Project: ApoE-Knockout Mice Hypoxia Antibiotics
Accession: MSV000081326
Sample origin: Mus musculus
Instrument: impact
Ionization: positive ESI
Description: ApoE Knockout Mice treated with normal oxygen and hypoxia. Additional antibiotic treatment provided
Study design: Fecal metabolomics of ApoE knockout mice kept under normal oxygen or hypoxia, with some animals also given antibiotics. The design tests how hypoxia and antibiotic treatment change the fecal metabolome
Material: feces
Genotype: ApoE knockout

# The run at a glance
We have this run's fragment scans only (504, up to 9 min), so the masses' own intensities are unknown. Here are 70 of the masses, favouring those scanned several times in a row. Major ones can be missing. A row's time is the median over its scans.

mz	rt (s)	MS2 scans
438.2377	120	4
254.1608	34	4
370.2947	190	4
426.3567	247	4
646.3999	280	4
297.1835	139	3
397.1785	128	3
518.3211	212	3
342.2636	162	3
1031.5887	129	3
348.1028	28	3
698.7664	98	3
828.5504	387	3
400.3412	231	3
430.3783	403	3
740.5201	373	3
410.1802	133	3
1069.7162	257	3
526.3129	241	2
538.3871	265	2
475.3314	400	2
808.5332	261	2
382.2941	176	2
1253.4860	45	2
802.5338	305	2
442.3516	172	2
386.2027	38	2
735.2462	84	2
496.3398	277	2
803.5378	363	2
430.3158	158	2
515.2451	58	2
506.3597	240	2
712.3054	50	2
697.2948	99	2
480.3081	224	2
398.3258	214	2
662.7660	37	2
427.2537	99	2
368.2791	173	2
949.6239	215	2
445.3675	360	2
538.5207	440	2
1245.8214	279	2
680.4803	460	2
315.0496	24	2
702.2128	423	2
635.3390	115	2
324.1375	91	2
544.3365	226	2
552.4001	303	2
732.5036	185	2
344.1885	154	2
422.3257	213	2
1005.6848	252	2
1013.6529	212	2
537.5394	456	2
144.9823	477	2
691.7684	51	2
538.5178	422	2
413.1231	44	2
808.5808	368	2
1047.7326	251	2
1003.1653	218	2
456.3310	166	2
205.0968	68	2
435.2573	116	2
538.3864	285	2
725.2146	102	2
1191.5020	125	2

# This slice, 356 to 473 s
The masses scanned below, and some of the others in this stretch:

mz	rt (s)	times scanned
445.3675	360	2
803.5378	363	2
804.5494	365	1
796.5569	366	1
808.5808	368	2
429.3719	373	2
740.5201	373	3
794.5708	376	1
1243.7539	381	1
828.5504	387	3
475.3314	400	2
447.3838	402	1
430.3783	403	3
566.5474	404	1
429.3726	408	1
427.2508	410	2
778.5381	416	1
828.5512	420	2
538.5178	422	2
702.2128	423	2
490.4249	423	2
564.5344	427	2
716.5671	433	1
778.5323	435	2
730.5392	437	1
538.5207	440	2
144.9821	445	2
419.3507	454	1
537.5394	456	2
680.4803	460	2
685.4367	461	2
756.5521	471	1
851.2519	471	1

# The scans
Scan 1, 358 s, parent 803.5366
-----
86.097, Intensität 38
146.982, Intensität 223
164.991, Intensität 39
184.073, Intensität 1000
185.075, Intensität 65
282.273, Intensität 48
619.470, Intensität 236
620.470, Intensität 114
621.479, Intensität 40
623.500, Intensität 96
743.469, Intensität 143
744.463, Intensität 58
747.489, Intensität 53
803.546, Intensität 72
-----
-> Ion formula probably C44H78NNaO8P+. The selected precursor is its M+1 isotope peak.

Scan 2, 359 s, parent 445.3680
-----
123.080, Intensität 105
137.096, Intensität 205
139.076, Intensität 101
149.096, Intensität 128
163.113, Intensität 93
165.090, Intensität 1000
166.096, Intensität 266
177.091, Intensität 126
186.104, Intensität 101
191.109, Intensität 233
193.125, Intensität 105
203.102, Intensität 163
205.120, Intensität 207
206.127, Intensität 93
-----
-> Ion formula probably C29H49O3+.
Peak formulas, by exact mass:
  123.080 C8H11O+
  137.096 C9H13O+
  139.076 C8H11O2+
  149.096 C10H13O+
  165.090 C10H13O2+
  177.091 C11H13O2+
  205.120 C13H17O2+

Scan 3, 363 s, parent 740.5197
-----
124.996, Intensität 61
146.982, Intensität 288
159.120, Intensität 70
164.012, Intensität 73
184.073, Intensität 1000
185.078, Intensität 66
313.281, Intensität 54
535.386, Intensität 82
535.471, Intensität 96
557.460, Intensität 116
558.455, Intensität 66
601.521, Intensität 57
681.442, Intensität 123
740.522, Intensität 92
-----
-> Ion formula probably C41H75NO8P+.
Peak formulas, by exact mass:
  184.073 C5H15NO4P+
  535.386 C32H56O4P+
  681.442 C38H66O8P+ (loss of C3H9N)
  740.522 C41H75NO8P+ (precursor)

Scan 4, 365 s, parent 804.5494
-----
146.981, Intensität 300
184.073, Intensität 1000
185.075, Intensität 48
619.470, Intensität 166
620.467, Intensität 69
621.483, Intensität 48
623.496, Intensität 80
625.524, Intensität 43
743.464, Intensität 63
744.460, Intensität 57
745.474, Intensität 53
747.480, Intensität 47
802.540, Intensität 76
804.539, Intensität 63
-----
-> Probably PC 38:7, C46H78NO8P, as [M+H]+.
Peak formulas, by exact mass:
  184.073 C5H15NO4P+
  619.470 C41H63O4+
  623.496 C34H72O7P+
  745.474 C43H70O8P+ (loss of C3H9N)

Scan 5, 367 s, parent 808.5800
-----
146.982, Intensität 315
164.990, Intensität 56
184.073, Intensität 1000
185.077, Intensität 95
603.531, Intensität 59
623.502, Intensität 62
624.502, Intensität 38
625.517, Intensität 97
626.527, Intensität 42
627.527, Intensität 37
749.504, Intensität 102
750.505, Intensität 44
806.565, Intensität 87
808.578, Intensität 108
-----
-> The ion is C44H84NNaO8P+. A better scan would help confirm this.
Peak formulas, by exact mass:
  623.502 C41H67O4+
  749.504 C41H75NaO8P+ (loss of C3H9N)
  808.578 C44H84NNaO8P+ (precursor)

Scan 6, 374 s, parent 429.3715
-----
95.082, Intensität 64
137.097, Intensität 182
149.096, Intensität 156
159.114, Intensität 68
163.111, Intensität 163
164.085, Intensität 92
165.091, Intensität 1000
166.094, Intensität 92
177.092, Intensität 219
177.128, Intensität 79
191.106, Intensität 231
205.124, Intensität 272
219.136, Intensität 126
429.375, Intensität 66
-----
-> The ion is C29H49O2+. A better scan would help confirm this.

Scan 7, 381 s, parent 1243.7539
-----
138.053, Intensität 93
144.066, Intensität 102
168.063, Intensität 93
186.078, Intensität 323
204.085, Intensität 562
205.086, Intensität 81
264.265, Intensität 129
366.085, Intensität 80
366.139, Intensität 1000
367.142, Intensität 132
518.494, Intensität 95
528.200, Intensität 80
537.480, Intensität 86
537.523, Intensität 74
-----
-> [M+H]+ of C60H110N2O24; a weak lead is iGb4Cer t18:0/16:1, CCCCCCC=CCCCCCCCC(=O)NC(COC1OC(CO)C(OC2OC(CO)C(O)C(OC3OC(CO)C(O)C(OC4OC(CO)C(O)C(O)C4NC(C)=O)C3O)C2O)C(O)C1O)C(O)C(O)CCCCCCCCCCCCCC or something close to it. A better scan would help confirm this.
Peak formulas, by exact mass:
  144.066 C9H8N2+•
  186.078 C11H10N2O+•
  204.085 C8H14NO5+
  366.085 C9H20NO14+
  366.139 C14H24NO10+

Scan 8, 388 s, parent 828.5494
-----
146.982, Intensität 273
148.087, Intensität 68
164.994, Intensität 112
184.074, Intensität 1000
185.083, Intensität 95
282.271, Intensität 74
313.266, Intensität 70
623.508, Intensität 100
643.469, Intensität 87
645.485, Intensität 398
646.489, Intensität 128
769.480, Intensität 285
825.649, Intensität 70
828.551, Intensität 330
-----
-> Ion formula probably C46H80NNaO8P+.
Peak formulas, by exact mass:
  146.982 C2H5NaO4P+
  623.508 C36H73NaO4P+
  828.551 C46H80NNaO8P+ (precursor)

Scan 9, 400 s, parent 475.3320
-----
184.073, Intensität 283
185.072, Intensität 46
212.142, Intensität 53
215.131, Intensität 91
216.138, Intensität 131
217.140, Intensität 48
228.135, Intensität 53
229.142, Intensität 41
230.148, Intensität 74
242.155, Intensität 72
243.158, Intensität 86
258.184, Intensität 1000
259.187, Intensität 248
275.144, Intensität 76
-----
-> Ion formula probably C31H43N2O2+. A better scan would help confirm this.
Peak formulas, by exact mass:
  212.142 C15H18N+
  216.138 C14H18NO+
  258.184 C17H24NO+

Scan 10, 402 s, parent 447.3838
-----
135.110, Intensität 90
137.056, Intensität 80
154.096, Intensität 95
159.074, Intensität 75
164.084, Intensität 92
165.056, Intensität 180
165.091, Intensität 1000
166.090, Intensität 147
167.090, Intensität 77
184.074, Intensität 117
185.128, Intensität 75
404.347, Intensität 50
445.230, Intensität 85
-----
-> Ion formula probably C29H51O3+.
Ranked candidates for C29H50O3 [M+H]+:
  13-hydroxy-alpha-tocopherol, Cc1c(C)c2c(c(C)c1O)CCC(C)(CCCC(C)CCCC(C)CCCC(C)CO)O2: 28%
  Cc1c(C)c2c(c(C)c1O)CCC(C)(CCCC(C)CC(O)CC(C)CCCC(C)C)O2: 24%
  Cc1c(C)c2c(c(C)c1O)CCC(C)(CCCCCCCCCCCCCCCCO)O2: 4%
  Cc1c(C)c2c(c(C)c1O)CCC(C)(CCCC(C)CCCC(C)CCC(O)C(C)C)O2: 3%
  Cc1c(C)c2c(c(C)c1O)CCC(C)(COCCC(C)CCCC(C)CCCC(C)C)O2: 3%
  none of these: 38%
Peak formulas, by exact mass:
  165.091 C10H13O2+

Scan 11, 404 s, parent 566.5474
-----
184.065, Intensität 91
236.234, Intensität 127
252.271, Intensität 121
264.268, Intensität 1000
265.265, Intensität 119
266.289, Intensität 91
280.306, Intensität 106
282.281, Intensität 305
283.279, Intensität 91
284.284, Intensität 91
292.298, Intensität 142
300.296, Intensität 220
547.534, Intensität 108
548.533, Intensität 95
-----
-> Probably Cer 36:1;O2, C36H71NO3, as [M+H]+.
Peak formulas, by exact mass:
  264.268 C18H34N+
  292.298 C20H38N+

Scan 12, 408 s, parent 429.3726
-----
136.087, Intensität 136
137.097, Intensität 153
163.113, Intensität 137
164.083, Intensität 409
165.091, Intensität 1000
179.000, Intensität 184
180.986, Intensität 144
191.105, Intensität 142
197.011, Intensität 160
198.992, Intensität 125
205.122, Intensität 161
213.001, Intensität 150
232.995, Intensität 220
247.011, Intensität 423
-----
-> The ion is C29H49O2+.

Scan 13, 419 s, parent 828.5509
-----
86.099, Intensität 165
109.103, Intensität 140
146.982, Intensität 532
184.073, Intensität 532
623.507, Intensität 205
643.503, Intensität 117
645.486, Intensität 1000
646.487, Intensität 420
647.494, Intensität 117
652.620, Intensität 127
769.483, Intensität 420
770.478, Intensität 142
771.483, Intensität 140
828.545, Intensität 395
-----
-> Likely formula C46H80NO8P ([M+Na]+, ion C46H80NNaO8P+).
Peak formulas, by exact mass:
  146.982 C2H5NaO4P+
  623.507 C36H73NaO4P+
  770.478 C43H72NaO8P+•
  828.545 C46H80NNaO8P+ (precursor)

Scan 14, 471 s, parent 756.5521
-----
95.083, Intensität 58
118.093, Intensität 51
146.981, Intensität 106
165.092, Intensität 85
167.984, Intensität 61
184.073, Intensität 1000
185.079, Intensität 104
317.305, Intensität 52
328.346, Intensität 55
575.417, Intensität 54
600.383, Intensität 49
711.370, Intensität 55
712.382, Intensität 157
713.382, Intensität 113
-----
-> Ion formula probably C42H79NO8P+.
Peak formulas, by exact mass:
  184.073 C5H15NO4P+
  185.079 C9H13O4+
  317.305 C19H41O3+

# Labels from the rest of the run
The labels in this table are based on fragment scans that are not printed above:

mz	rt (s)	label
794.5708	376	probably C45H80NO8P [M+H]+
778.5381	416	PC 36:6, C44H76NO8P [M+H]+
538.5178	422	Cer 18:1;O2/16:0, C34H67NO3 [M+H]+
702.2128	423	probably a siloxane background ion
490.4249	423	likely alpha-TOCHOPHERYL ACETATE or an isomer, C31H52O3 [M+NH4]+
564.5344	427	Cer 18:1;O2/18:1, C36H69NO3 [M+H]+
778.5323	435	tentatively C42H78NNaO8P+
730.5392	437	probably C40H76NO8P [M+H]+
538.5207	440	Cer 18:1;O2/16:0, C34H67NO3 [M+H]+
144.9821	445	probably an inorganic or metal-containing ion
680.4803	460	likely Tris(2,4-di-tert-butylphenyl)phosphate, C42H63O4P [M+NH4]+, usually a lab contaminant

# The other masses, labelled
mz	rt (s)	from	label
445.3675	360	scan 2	tentatively C29H49O3+
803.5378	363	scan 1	perhaps an isotope peak of C44H78NNaO8P+
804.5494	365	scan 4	likely PC 38:7, C46H78NO8P [M+H]+
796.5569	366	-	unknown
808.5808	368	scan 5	probably C44H84NNaO8P+
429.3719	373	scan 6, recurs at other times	probably C29H49O2+ (perhaps background, or a peak's tail)
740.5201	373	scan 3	tentatively C41H75NO8P+
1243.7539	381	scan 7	tentatively iGb4Cer t18:0/16:1 or an isomer, C60H110N2O24 [M+H]+
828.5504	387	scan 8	tentatively C46H80NNaO8P+
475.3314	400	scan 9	tentatively C31H43N2O2+
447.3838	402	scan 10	tentatively C29H51O3+
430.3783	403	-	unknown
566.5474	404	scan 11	likely Cer 36:1;O2, C36H71NO3 [M+H]+
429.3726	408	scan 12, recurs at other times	probably C29H49O2+ (perhaps background, or a peak's tail)
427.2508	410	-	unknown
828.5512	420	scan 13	probably C46H80NO8P [M+Na]+
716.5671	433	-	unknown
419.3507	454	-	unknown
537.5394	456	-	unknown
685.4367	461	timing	probably [M+Na]+ of the molecule that gives 680.4803 (likely Tris(2,4-di-tert-butylphenyl)phosphate), usually a lab contaminant
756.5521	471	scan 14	tentatively C42H79NO8P+
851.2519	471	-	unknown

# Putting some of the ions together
- At 460 s, 2 masses probably come from one molecule, likely Tris(2,4-di-tert-butylphenyl)phosphate (C42H63O4P), usually a lab contaminant: 680.4803 [M+NH4]+ and 685.4367 [M+Na]+.